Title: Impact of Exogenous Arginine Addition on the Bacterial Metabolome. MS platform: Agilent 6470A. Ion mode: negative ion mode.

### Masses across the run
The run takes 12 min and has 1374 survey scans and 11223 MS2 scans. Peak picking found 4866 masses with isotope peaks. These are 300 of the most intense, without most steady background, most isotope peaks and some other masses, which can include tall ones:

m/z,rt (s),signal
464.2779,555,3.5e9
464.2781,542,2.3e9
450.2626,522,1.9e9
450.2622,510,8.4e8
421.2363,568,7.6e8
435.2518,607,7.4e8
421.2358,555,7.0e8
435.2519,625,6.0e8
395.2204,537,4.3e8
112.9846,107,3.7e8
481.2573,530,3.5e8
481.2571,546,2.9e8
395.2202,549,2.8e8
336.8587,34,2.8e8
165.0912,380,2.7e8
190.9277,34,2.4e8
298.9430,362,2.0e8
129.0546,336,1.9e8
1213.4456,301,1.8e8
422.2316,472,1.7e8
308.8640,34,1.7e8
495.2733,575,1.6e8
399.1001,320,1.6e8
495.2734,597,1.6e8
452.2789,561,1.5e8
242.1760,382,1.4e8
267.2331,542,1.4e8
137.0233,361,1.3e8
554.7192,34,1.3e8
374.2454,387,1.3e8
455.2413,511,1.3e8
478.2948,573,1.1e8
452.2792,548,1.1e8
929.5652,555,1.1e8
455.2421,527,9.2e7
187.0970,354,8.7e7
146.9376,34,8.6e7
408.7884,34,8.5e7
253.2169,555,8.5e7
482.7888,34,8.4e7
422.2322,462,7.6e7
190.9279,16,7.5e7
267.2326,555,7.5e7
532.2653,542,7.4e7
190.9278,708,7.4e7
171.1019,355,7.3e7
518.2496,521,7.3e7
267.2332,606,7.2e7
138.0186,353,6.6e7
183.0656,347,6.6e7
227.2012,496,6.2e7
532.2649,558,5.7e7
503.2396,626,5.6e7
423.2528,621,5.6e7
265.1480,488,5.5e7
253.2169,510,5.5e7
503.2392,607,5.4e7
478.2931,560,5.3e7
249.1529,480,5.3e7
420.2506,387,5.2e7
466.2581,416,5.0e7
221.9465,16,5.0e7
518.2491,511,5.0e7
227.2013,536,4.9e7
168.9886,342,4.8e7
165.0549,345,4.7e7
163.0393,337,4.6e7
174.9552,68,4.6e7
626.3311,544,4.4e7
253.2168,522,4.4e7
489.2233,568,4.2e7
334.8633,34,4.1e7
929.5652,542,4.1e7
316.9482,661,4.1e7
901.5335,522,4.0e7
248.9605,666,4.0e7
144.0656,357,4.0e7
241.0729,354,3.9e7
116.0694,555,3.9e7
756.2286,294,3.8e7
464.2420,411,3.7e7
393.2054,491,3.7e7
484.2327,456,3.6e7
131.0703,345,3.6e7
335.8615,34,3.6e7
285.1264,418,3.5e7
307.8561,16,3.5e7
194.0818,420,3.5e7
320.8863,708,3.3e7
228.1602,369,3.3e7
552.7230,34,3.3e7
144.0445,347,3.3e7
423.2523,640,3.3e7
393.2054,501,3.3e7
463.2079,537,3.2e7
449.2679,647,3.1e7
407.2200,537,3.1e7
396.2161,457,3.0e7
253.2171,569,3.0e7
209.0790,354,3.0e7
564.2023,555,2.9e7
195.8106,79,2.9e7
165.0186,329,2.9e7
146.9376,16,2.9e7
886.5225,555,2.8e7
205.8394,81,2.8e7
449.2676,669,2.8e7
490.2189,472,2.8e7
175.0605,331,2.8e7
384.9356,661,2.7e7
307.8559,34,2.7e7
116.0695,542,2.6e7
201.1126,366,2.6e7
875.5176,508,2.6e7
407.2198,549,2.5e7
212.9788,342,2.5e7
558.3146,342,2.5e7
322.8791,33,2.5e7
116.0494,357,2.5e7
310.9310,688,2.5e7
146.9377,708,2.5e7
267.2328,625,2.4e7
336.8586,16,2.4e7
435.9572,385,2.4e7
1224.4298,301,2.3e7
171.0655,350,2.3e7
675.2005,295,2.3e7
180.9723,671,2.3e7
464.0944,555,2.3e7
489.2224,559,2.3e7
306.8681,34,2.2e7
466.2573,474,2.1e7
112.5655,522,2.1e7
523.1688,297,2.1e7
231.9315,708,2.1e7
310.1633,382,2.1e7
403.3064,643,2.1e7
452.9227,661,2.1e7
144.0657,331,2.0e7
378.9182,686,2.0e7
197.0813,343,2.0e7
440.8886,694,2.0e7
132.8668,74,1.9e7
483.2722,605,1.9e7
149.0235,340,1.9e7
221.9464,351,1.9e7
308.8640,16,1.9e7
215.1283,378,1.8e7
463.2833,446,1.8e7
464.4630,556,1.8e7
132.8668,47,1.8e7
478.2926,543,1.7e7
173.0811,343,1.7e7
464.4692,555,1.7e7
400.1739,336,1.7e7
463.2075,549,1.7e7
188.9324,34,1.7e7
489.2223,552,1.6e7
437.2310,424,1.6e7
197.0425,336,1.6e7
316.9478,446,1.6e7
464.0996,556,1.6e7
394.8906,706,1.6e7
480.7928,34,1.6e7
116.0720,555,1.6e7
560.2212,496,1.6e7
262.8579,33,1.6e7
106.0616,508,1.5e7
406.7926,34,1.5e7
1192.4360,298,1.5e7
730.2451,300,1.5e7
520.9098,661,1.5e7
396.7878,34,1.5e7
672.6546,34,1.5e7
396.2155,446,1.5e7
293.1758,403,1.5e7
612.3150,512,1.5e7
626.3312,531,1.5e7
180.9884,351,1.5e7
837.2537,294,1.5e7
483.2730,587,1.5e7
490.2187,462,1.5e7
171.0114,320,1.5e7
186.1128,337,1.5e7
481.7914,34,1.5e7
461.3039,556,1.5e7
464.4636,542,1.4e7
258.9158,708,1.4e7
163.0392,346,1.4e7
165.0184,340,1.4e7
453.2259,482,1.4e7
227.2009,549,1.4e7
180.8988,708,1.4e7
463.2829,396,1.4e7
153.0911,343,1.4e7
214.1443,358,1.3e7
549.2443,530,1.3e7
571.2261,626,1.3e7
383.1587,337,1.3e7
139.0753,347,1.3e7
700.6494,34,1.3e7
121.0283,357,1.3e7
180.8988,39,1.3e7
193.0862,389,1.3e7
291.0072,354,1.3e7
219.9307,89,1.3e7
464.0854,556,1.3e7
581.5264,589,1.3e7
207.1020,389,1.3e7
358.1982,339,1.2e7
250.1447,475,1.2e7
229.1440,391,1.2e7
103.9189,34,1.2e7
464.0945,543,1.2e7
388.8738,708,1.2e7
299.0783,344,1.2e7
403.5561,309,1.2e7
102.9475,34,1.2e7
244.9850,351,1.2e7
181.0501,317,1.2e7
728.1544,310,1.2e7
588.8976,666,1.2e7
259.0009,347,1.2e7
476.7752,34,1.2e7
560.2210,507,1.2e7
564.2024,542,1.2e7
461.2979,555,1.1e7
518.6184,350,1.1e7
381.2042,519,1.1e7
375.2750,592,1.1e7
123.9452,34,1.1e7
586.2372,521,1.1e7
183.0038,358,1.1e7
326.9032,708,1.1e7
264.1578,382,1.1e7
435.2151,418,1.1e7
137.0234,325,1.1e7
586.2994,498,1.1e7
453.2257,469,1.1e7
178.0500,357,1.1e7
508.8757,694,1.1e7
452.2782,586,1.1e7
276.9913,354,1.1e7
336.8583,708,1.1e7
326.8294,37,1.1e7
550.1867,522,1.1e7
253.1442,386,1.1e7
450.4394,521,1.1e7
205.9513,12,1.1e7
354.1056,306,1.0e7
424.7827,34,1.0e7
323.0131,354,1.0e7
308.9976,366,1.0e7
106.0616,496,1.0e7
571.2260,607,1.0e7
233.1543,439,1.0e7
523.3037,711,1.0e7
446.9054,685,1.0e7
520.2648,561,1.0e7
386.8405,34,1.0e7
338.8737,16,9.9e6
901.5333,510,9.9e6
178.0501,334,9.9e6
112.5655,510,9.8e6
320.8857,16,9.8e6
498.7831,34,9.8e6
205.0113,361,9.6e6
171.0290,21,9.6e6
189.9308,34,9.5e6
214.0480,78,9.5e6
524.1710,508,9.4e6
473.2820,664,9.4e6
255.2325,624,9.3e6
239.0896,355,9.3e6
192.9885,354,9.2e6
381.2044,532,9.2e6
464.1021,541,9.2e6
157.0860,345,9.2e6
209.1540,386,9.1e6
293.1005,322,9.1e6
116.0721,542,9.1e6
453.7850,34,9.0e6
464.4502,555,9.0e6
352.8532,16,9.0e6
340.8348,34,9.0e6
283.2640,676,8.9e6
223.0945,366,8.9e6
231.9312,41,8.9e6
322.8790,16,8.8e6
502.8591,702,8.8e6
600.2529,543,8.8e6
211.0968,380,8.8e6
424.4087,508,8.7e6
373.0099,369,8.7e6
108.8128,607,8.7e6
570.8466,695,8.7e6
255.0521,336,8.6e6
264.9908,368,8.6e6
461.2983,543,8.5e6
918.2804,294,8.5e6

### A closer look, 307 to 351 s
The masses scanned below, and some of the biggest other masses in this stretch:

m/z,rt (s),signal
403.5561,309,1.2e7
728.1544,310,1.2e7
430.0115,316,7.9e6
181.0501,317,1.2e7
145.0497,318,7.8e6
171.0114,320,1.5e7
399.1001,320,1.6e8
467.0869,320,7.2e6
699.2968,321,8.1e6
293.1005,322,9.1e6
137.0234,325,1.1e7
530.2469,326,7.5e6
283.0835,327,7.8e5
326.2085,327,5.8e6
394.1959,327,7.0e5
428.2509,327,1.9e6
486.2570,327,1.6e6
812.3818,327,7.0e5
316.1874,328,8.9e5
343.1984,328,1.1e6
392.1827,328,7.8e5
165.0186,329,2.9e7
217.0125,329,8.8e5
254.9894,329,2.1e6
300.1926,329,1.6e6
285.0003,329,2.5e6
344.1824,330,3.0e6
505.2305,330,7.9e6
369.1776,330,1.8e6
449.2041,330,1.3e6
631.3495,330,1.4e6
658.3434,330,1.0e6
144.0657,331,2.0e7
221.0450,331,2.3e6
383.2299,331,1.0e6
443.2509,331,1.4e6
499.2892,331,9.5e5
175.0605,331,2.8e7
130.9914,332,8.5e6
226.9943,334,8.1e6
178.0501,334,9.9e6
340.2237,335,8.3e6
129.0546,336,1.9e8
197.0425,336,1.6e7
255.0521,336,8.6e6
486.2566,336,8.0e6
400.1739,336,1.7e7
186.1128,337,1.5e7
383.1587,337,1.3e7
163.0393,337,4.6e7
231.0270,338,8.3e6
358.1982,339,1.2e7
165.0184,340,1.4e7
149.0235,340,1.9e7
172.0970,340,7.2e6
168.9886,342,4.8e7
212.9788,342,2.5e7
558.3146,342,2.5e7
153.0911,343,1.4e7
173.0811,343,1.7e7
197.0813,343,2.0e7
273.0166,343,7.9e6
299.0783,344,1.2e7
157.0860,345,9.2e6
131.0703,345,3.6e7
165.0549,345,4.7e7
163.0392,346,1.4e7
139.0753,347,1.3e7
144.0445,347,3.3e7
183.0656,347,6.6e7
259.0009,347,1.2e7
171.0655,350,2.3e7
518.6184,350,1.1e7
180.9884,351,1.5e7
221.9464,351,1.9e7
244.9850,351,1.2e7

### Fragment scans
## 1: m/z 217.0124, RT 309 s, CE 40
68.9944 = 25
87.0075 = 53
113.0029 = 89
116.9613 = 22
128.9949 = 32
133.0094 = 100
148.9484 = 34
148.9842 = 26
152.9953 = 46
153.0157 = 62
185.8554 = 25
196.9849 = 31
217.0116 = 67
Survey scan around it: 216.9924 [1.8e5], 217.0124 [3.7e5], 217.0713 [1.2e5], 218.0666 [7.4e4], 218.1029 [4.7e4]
Best ion formula, uncertain: C6H5F4O4-. (p = 0.80) The spectrum may be mixed.
Peak formulas, by exact mass:
m/z 217.0116 C6H5F4O4- (precursor)
m/z 153.0157 C5H4F3O2- loss of CHFO2
m/z 152.9953 C5HF4O- loss of CH2O2 + H2O
m/z 68.9944 CF3- loss of C5H5FO4

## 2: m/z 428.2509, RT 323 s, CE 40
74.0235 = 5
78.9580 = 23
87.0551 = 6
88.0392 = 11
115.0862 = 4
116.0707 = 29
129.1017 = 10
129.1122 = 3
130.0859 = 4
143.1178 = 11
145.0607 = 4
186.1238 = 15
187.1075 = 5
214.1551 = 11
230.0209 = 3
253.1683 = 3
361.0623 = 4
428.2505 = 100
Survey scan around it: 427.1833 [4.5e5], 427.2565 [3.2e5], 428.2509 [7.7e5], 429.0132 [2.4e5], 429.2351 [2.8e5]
Unknown.

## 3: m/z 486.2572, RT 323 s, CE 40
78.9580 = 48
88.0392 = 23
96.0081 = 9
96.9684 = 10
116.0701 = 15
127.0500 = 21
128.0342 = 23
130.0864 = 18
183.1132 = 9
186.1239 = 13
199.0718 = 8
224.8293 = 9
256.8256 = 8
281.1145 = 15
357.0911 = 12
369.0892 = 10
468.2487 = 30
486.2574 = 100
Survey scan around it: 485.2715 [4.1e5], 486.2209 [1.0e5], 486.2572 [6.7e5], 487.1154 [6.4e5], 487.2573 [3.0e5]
Composition C21H36N5O8-; not identified further. A better scan would help confirm this. (p = 0.97).
Peak formulas, by exact mass:
m/z 486.2574 C21H36N5O8- (precursor)
m/z 199.0718 C8H11N2O4-
m/z 186.1239 C8H16N3O2-
m/z 183.1132 C9H15N2O2-
m/z 130.0864 C6H12NO2-
m/z 128.0342 C5H6NO3-
m/z 127.0500 C5H7N2O2-
m/z 116.0701 C5H10NO2-
m/z 96.0081 C4H2NO2-
m/z 88.0392 C3H6NO2-

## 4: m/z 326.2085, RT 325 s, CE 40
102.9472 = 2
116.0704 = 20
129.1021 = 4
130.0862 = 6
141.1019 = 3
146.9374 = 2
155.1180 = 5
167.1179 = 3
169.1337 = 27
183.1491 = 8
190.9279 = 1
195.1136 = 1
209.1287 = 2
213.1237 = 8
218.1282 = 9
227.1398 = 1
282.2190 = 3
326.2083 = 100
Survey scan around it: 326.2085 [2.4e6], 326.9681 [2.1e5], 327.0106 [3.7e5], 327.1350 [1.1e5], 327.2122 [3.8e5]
Composition C16H28N3O4-; not identified further. (p = 1.00).
Peak formulas, by exact mass:
m/z 326.2083 C16H28N3O4- (precursor)
m/z 282.2190 C15H28N3O2- loss of CO2
m/z 227.1398 C11H19N2O3- loss of C5H9NO
m/z 213.1237 C10H17N2O3- loss of C6H11NO
m/z 209.1287 C11H17N2O2- loss of C5H11NO2
m/z 195.1136 C10H15N2O2- loss of C6H13NO2
m/z 183.1491 C10H19N2O- loss of C6H9NO3
m/z 169.1337 C9H17N2O- loss of C7H11NO3
m/z 167.1179 C9H15N2O- loss of C7H13NO3
m/z 155.1180 C8H15N2O- loss of C8H13NO3
m/z 141.1019 C7H13N2O- loss of C9H15NO3
m/z 130.0862 C6H12NO2- loss of C10H16N2O2
m/z 129.1021 C6H13N2O- loss of C10H15NO3
m/z 116.0704 C5H10NO2-

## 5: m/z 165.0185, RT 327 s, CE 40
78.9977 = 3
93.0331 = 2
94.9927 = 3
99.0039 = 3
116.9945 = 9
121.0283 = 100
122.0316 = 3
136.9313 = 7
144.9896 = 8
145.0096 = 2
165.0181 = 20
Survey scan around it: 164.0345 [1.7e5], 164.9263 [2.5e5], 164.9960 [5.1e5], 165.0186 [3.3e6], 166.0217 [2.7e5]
Likely formula C8H6O4 ([M-H]-, ion C8H5O4-). (p = 0.90).
Peak formulas, by exact mass:
m/z 165.0181 C8H5O4- (precursor)
m/z 121.0283 C7H5O2- loss of CO2
Possible structures for C8H6O4 [M-H]- (probability):
Terephthalic acid, O=C(O)c1ccc(C(=O)O)cc1, p=0.27
none of these, p=0.73

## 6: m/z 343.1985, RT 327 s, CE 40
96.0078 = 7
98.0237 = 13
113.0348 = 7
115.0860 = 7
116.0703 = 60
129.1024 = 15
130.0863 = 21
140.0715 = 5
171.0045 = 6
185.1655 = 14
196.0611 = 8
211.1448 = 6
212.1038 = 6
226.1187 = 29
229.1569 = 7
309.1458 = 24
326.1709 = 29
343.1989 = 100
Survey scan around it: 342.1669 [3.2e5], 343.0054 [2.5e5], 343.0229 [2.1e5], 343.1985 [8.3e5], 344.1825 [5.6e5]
Elutes with scan 4, and the two masses fit one molecule, C15H27N3O2, as [M+HCOO]- there and [M+NO3]- here. The ion is then C15H27N4O5-.
Peak formulas, by exact mass:
m/z 343.1989 C15H27N4O5- (precursor)
m/z 326.1709 C15H24N3O5- loss of NH3
m/z 226.1187 C10H16N3O3- loss of C5H11NO2
m/z 212.1038 C9H14N3O3- loss of C6H13NO2
m/z 211.1448 C11H19N2O2- loss of C4H8N2O3
m/z 196.0611 C9H10NO4- loss of C6H17N3O
m/z 185.1655 C10H21N2O- loss of C5H6N2O4
m/z 171.0045 C5H3N2O5- loss of C10H24N2
m/z 140.0715 C7H10NO2-
m/z 130.0863 C6H12NO2-
m/z 129.1024 C6H13N2O-
m/z 116.0703 C5H10NO2-
m/z 115.0860 C5H11N2O-
m/z 113.0348 C4H5N2O2-
m/z 98.0237 C4H4NO2-
m/z 96.0078 C4H2NO2-

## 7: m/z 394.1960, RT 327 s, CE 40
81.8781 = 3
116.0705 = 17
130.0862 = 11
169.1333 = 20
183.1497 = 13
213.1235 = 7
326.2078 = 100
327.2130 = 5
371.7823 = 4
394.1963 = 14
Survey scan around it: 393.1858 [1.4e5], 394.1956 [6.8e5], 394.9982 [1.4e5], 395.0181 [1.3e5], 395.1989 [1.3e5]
Appears at about the same time as scan 4, and the two masses fit one molecule, C15H27N3O2, as [M+HCOO]- there and [M+HCOO+HCOONa]- here. So this ion is probably C17H29N3NaO6-.
Peak formulas, by exact mass:
m/z 394.1963 C17H29N3NaO6- (precursor)
m/z 326.2078 C16H28N3O4- loss of CHNaO2
m/z 183.1497 C10H19N2O-
m/z 169.1333 C9H17N2O-
m/z 130.0862 C6H12NO2-
m/z 116.0705 C5H10NO2-

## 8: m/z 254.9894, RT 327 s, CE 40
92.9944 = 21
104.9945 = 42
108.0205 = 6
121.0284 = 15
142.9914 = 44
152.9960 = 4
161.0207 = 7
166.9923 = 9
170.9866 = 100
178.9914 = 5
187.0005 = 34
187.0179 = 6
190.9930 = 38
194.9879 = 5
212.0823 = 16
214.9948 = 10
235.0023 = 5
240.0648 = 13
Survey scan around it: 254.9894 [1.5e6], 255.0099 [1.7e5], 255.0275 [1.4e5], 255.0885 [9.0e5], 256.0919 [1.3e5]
Best ion formula, uncertain: C6H2F7O3-. (p = 0.80).
Peak formulas, by exact mass:
m/z 194.9879 C4HF6O2- loss of C2HFO
m/z 190.9930 C5HF6O- loss of CHFO2
m/z 178.9914 C4HF6O- loss of C2HFO2
m/z 142.9914 C4F5- loss of C2H2F2O3
m/z 104.9945 C4F3- loss of C2H2F4O3
m/z 92.9944 C3F3- loss of C3H2F4O3

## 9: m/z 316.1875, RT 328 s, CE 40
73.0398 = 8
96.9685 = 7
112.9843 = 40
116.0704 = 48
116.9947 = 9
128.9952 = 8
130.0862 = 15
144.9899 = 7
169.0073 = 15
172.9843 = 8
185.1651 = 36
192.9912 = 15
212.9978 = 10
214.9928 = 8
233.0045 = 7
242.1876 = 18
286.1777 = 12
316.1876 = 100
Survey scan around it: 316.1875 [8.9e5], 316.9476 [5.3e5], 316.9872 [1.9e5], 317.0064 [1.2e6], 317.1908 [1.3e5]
Likely formula C14H27N3O5 ([M-H]-, ion C14H26N3O5-). (p = 0.99).
Peak formulas, by exact mass:
m/z 316.1876 C14H26N3O5- (precursor)
m/z 286.1777 C13H24N3O4- loss of CH2O
m/z 242.1876 C12H24N3O2- loss of C2H2O3
m/z 185.1651 C10H21N2O- loss of C4H5NO4
m/z 144.9899 C3HN2O5- loss of C11H25N
m/z 130.0862 C6H12NO2- loss of C8H14N2O3
m/z 116.9947 C2HN2O4- loss of C12H25NO
m/z 116.0704 C5H10NO2-
m/z 73.0398 C2H5N2O-

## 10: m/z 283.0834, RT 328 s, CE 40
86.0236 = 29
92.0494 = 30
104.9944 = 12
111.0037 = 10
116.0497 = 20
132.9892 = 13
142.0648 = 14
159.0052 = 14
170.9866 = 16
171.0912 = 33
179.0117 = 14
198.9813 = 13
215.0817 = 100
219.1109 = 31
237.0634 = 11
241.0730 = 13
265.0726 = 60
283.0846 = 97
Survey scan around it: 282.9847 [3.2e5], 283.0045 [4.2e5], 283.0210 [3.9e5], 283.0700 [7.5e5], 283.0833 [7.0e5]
Likely formula C14H12N4O3 ([M-H]-, ion C14H11N4O3-). (p = 0.72) The spectrum may be mixed.
Peak formulas, by exact mass:
m/z 283.0846 C14H11N4O3- (precursor)
m/z 265.0726 C14H9N4O2- loss of H2O
m/z 241.0730 C12H9N4O2- loss of C2H2O
m/z 215.0817 C12H11N2O2- loss of C2N2O
m/z 171.0912 C11H11N2- loss of C3N2O3
m/z 142.0648 C10H8N- loss of C4H3N3O3
m/z 116.0497 C8H6N- loss of C6H5N3O3
m/z 92.0494 C6H6N- loss of C8H5N3O3
m/z 86.0236 C3H4NO2- loss of C11H7N3O

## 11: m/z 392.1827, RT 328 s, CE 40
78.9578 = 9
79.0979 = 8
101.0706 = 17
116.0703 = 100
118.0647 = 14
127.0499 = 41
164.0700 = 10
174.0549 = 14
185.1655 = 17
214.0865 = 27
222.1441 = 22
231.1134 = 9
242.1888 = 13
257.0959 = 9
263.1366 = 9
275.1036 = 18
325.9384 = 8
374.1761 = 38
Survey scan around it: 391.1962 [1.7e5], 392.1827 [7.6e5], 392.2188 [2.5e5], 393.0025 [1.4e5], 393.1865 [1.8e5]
Tentative formulas, best first: C16H30N3O6S- 0.19.

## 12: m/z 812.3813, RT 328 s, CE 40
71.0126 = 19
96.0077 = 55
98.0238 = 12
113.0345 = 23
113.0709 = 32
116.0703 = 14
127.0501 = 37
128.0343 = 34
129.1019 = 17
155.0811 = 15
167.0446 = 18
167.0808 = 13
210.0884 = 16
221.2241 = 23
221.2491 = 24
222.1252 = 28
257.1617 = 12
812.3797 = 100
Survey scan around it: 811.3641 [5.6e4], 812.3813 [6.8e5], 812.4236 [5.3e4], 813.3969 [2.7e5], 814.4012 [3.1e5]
Not annotated.

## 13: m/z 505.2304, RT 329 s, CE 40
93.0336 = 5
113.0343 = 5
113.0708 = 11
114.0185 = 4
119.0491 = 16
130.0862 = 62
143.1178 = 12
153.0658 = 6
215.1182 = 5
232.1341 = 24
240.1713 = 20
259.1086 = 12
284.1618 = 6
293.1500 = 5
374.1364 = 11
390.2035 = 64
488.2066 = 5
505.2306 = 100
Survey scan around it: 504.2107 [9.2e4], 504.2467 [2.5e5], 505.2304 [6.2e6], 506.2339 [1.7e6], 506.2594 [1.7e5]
Likely formula C24H34N4O8 ([M-H]-, ion C24H33N4O8-). (p = 0.97).
Peak formulas, by exact mass:
m/z 505.2306 C24H33N4O8- (precursor)
m/z 232.1341 C14H18NO2-
m/z 215.1182 C13H15N2O-
m/z 153.0658 C7H9N2O2-
m/z 143.1178 C7H15N2O-
m/z 130.0862 C6H12NO2-
m/z 119.0491 C8H7O-
m/z 114.0185 C4H4NO3-
m/z 113.0708 C5H9N2O-
m/z 113.0343 C4H5N2O2-
m/z 93.0336 C6H5O-

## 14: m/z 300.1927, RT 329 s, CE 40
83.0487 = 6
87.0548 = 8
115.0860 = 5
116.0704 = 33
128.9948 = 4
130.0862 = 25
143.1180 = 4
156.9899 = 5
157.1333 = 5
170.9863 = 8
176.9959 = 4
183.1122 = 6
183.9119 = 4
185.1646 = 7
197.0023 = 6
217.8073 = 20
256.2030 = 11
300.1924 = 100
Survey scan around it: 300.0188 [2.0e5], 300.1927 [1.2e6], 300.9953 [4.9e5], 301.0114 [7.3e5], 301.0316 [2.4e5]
Likely formula C14H27N3O4 ([M-H]-, ion C14H26N3O4-). (p = 0.98).
Peak formulas, by exact mass:
m/z 300.1924 C14H26N3O4- (precursor)
m/z 256.2030 C13H26N3O2- loss of CO2
m/z 185.1646 C10H21N2O- loss of C4H5NO3
m/z 183.1122 C9H15N2O2- loss of C5H11NO2
m/z 157.1333 C8H17N2O- loss of C6H9NO3
m/z 143.1180 C7H15N2O- loss of C7H11NO3
m/z 130.0862 C6H12NO2- loss of C8H14N2O2
m/z 128.9948 C3HN2O4- loss of C11H25N
m/z 116.0704 C5H10NO2- loss of C9H16N2O2
m/z 115.0860 C5H11N2O- loss of C9H15NO3
m/z 87.0548 C3H7N2O-
m/z 83.0487 C5H7O-

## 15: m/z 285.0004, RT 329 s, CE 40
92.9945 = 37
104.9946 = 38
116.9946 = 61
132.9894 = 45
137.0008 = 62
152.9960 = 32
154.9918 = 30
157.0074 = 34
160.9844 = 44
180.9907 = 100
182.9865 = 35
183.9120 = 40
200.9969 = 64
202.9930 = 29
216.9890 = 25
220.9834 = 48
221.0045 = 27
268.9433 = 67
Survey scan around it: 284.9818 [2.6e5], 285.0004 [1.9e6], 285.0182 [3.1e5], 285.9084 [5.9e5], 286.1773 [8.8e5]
Composition C7H4F7O4-; not identified further. A better scan would help confirm this. (p = 0.96).
Peak formulas, by exact mass:
m/z 221.0045 C6H3F6O2- loss of CHFO2
m/z 220.9834 C6F7O- loss of CH2O2 + H2O
m/z 160.9844 C3HF4O3- loss of C4H3F3O
m/z 157.0074 C5H2F5- loss of C2H2F2O4
m/z 132.9894 C5F3O-
m/z 116.9946 C5F3-
m/z 104.9946 C4F3- loss of C3H4F4O4
m/z 92.9945 C3F3- loss of C4H4F4O4

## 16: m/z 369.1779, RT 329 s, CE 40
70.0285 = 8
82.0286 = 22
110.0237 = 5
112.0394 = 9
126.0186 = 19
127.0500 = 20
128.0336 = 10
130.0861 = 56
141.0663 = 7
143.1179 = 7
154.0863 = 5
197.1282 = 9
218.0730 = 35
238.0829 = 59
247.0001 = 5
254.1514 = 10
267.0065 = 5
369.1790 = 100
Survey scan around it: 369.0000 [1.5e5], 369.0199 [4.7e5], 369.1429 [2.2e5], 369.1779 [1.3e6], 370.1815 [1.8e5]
Composition C16H25N4O6-; not identified further. (p = 1.00).
Peak formulas, by exact mass:
m/z 369.1790 C16H25N4O6- (precursor)
m/z 197.1282 C10H17N2O2- loss of C6H8N2O4
m/z 154.0863 C8H12NO2-
m/z 143.1179 C7H15N2O-
m/z 141.0663 C6H9N2O2-
m/z 130.0861 C6H12NO2-
m/z 128.0336 C5H6NO3-
m/z 127.0500 C5H7N2O2-
m/z 126.0186 C5H4NO3-
m/z 112.0394 C5H6NO2-
m/z 110.0237 C5H4NO2-
m/z 82.0286 C4H4NO-
m/z 70.0285 C3H4NO-

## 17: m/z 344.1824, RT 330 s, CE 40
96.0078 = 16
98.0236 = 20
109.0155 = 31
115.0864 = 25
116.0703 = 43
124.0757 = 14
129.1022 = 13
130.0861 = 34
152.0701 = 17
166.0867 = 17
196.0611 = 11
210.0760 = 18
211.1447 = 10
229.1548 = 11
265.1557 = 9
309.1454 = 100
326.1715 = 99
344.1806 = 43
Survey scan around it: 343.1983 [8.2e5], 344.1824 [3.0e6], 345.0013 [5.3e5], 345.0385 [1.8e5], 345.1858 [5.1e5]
Likely formula C15H27N3O6 ([M-H]-, ion C15H26N3O6-). (p = 0.99).
Peak formulas, by exact mass:
m/z 344.1806 C15H26N3O6- (precursor)
m/z 326.1715 C15H24N3O5- loss of H2O
m/z 309.1454 C15H21N2O5- loss of H2O + NH3
m/z 265.1557 C14H21N2O3- loss of CH5NO3
m/z 229.1548 C11H21N2O3- loss of C4H5NO3
m/z 211.1447 C11H19N2O2- loss of C4H7NO4
m/z 210.0760 C10H12NO4- loss of C5H14N2O2
m/z 196.0611 C9H10NO4- loss of C6H16N2O2
m/z 166.0867 C9H12NO2- loss of C6H14N2O4
m/z 152.0701 C8H10NO2- loss of C7H16N2O4
m/z 130.0861 C6H12NO2-
m/z 129.1022 C6H13N2O-
m/z 124.0757 C7H10NO-
m/z 116.0703 C5H10NO2-
m/z 115.0864 C5H11N2O-
m/z 98.0236 C4H4NO2-
m/z 96.0078 C4H2NO2-

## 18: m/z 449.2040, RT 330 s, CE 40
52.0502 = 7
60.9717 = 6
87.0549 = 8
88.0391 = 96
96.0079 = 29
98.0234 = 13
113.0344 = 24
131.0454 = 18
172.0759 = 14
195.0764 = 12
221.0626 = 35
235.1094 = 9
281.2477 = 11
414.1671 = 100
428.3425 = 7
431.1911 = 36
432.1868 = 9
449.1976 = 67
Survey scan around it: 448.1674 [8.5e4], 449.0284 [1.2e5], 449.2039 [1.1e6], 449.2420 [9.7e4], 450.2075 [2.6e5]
Likely formula C21H30N4O7 ([M-H]-, ion C21H29N4O7-). (p = 0.95). Likely class: Polypeptides.
Peak formulas, by exact mass:
m/z 449.1976 C21H29N4O7- (precursor)
m/z 431.1911 C21H27N4O6- loss of H2O
m/z 414.1671 C21H24N3O6- loss of H2O + NH3
m/z 195.0764 C9H11N2O3-
m/z 172.0759 C11H10NO-
m/z 131.0454 C4H7N2O3-
m/z 113.0344 C4H5N2O2-
m/z 98.0234 C4H4NO2-
m/z 96.0079 C4H2NO2-
m/z 88.0391 C3H6NO2-
m/z 87.0549 C3H7N2O-

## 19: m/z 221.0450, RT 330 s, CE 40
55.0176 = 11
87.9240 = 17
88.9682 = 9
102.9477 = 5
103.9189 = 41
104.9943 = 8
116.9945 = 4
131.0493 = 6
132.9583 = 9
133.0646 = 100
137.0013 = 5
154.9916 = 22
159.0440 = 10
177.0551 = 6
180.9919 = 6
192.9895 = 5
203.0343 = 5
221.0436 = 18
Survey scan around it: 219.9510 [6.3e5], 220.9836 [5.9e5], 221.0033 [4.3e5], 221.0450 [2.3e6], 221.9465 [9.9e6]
Likely formula C11H10O5 ([M-H]-, ion C11H9O5-). (p = 0.99).
Peak formulas, by exact mass:
m/z 221.0436 C11H9O5- (precursor)
m/z 203.0343 C11H7O4- loss of H2O
m/z 177.0551 C10H9O3- loss of CO2
m/z 159.0440 C10H7O2- loss of CH2O3
m/z 133.0646 C9H9O- loss of C2O4
m/z 131.0493 C9H7O- loss of C2H2O4
m/z 55.0176 C3H3O- loss of C8H6O4
Possible structures for C11H10O5 [M-H]- (probability):
2-Succinylbenzoate, O=C(O)CCC(=O)c1ccccc1C(=O)O, p=0.10
none of these, p=0.90

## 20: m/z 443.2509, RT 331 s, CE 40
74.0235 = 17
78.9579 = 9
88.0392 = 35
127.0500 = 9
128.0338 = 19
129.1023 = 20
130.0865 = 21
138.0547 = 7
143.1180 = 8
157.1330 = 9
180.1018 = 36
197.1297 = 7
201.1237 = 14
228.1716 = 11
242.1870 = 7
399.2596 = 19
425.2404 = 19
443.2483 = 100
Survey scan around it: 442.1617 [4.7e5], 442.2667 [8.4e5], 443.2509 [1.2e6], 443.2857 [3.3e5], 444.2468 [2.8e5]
Composition C20H35N4O7-; not identified further. (p = 0.97). Likely class: Polypeptides. This ion alone may not settle the call.
Peak formulas, by exact mass:
m/z 443.2483 C20H35N4O7- (precursor)
m/z 425.2404 C20H33N4O6- loss of H2O
m/z 399.2596 C19H35N4O5- loss of CO2
m/z 201.1237 C9H17N2O3-
m/z 197.1297 C10H17N2O2-
m/z 180.1018 C10H14NO2-
m/z 157.1330 C8H17N2O-
m/z 143.1180 C7H15N2O-
m/z 138.0547 C7H8NO2-
m/z 130.0865 C6H12NO2-
m/z 129.1023 C6H13N2O-
m/z 128.0338 C5H6NO3-
m/z 127.0500 C5H7N2O2-
m/z 88.0392 C3H6NO2-
m/z 74.0235 C2H4NO2-

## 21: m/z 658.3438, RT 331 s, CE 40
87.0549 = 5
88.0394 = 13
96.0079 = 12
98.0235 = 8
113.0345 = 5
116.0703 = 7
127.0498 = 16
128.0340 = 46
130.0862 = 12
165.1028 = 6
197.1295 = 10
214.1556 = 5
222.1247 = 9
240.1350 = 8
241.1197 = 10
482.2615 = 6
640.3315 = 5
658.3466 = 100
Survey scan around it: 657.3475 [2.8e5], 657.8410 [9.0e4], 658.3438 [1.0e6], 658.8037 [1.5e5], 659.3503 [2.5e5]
Precursor ion composition C39H46F2N3O4-; no structure assigned.
Peak formulas, by exact mass:
m/z 658.3466 C39H46F2N3O4- (precursor)
m/z 640.3315 C39H44F2N3O3- loss of H2O
m/z 214.1556 C10H20N3O2-
m/z 130.0862 C6H12NO2-
m/z 116.0703 C5H10NO2-
m/z 88.0394 C3H6NO2-
m/z 87.0549 C3H7N2O-

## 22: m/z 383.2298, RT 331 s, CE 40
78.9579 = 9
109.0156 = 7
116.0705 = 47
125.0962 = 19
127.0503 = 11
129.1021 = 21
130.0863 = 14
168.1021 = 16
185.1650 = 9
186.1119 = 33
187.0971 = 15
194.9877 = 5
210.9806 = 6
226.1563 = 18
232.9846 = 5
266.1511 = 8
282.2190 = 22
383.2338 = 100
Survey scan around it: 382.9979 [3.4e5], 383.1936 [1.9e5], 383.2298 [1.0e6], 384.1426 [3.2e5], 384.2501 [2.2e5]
Tentative formulas, best first: C18H31N4O5- 0.12.

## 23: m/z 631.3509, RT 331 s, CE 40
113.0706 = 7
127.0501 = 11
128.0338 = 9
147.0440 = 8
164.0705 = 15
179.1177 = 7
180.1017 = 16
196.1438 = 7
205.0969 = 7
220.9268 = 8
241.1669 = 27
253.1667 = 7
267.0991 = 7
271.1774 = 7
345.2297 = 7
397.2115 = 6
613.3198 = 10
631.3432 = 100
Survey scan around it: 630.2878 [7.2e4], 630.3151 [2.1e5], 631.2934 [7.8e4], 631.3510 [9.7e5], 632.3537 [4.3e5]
Unknown.

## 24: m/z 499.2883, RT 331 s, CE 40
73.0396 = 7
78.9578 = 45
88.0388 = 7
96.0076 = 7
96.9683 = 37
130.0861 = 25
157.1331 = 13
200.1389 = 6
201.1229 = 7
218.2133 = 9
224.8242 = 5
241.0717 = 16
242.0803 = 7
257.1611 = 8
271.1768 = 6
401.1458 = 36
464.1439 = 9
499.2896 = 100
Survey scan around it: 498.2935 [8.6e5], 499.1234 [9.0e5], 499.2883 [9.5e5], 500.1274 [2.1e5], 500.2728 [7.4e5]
No annotation. The spectrum may be mixed.

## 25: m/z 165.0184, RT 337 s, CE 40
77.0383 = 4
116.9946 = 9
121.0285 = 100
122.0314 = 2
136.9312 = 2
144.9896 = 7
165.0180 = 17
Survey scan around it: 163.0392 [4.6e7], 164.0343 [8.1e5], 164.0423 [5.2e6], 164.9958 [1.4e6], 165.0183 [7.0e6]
Likely formula C8H6O4 ([M-H]-, ion C8H5O4-). (p = 0.91).
Peak formulas, by exact mass:
m/z 165.0180 C8H5O4- (precursor)
m/z 121.0285 C7H5O2- loss of CO2
m/z 77.0383 C6H5- loss of C2O4
Possible structures for C8H6O4 [M-H]- (probability):
Terephthalic acid, O=C(O)c1ccc(C(=O)O)cc1, p=0.28
none of these, p=0.72

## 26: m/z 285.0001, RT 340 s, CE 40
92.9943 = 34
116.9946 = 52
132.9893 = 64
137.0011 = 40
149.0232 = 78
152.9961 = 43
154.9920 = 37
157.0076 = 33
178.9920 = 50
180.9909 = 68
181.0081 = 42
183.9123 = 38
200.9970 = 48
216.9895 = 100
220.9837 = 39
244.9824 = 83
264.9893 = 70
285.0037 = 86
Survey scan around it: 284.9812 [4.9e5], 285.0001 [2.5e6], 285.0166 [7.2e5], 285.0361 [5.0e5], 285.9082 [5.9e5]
Mass differences fit CH2O2 + H2O to 220.9837.

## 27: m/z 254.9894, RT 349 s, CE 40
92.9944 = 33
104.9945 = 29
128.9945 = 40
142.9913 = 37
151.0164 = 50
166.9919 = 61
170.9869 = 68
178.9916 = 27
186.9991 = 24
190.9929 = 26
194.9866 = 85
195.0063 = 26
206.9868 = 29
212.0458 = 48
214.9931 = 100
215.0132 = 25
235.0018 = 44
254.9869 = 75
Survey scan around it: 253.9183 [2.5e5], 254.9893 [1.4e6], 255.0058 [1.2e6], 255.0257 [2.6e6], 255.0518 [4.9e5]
Best ion formula, uncertain: C6H2F7O3-. (p = 0.75) The spectrum may be mixed.
Peak formulas, by exact mass:
m/z 254.9869 C6H2F7O3- (precursor)
m/z 206.9868 C5HF6O2- loss of CHFO
m/z 194.9866 C4HF6O2- loss of C2HFO
m/z 190.9929 C5HF6O- loss of CHFO2
m/z 178.9916 C4HF6O- loss of C2HFO2
m/z 142.9913 C4F5- loss of C2H2F2O3
m/z 104.9945 C4F3- loss of C2H2F4O3
m/z 92.9944 C3F3- loss of C3H2F4O3

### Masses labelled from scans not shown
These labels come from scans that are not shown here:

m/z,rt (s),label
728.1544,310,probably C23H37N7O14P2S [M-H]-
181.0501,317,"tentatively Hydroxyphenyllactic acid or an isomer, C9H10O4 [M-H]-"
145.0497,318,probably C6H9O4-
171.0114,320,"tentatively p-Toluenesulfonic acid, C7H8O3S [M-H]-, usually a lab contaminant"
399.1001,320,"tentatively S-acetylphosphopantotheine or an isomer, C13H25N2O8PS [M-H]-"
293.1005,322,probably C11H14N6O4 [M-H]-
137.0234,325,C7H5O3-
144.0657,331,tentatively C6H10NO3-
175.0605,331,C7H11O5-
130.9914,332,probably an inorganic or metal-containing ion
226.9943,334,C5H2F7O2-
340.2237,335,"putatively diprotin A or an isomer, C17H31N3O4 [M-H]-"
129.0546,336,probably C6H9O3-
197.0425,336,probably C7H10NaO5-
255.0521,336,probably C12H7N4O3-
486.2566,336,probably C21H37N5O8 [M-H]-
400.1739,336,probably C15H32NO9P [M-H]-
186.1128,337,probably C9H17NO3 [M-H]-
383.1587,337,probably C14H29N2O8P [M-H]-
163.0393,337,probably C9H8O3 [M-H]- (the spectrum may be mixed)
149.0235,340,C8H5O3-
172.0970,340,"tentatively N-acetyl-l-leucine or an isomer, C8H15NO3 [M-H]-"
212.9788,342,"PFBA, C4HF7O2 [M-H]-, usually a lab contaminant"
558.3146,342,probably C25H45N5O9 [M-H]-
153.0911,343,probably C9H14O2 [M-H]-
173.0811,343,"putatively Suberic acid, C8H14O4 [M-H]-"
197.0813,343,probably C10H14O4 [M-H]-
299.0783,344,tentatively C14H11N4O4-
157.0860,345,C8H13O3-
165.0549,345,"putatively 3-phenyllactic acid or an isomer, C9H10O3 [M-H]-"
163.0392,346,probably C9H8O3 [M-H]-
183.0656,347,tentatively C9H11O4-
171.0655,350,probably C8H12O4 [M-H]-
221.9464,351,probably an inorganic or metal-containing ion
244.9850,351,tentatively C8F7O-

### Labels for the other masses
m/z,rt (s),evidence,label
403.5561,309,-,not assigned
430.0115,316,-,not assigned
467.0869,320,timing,probably [M-H+HCOONa]- of the molecule that gives 399.1001 (tentatively S-acetylphosphopantotheine or an isomer)
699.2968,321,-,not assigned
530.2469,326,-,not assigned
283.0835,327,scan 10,probably C14H12N4O3 [M-H]- (the spectrum may be mixed)
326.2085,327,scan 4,"C16H28N3O4-, which with 343.1984 and 394.1959 fits [M+HCOO]- of C15H27N3O2"
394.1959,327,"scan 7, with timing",probably [M+HCOO+HCOONa]- of the molecule that gives 326.2085 (C15H27N3O2)
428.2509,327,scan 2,not assigned
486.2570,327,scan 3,probably C21H36N5O8-
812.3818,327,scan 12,not assigned
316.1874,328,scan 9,probably C14H27N3O5 [M-H]-
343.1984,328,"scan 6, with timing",probably [M+NO3]- of the molecule that gives 326.2085 (C15H27N3O2)
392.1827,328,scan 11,not assigned
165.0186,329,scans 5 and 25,probably C8H6O4 [M-H]-
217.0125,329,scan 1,tentatively C6H5F4O4- (the spectrum may be mixed)
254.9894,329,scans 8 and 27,tentatively C6H2F7O3-
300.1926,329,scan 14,probably C14H27N3O4 [M-H]-
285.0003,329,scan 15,probably C7H4F7O4-
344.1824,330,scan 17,probably C15H27N3O6 [M-H]-
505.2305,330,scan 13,probably C24H34N4O8 [M-H]-
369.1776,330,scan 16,C16H25N4O6-
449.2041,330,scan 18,probably C21H30N4O7 [M-H]-
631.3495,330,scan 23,not assigned
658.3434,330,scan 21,C39H46F2N3O4-
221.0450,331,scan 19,probably C11H10O5 [M-H]-
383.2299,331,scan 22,not assigned
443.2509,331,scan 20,probably C20H35N4O7-
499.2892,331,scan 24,not assigned
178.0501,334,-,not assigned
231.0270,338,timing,probably [M-H+HCOONa]- of the molecule that gives 163.0393 (C9H8O3)
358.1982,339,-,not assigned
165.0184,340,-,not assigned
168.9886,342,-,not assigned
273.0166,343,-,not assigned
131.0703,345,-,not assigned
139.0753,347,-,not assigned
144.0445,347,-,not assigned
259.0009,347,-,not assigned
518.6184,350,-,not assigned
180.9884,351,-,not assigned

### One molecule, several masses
- At 320 s, 2 masses probably come from one molecule, tentatively S-acetylphosphopantotheine or an isomer (C13H25N2O8PS): 399.1001 [M-H]- and 467.0869 [M-H+HCOONa]-.
- At 327 s, 3 masses probably come from one molecule, C15H27N3O2: 326.2085 [M+HCOO]-, 343.1984 [M+NO3]- and 394.1959 [M+HCOO+HCOONa]-.
- At 337 s, 2 masses probably come from one molecule, C9H8O3: 163.0393 [M-H]- and 231.0270 [M-H+HCOONa]-.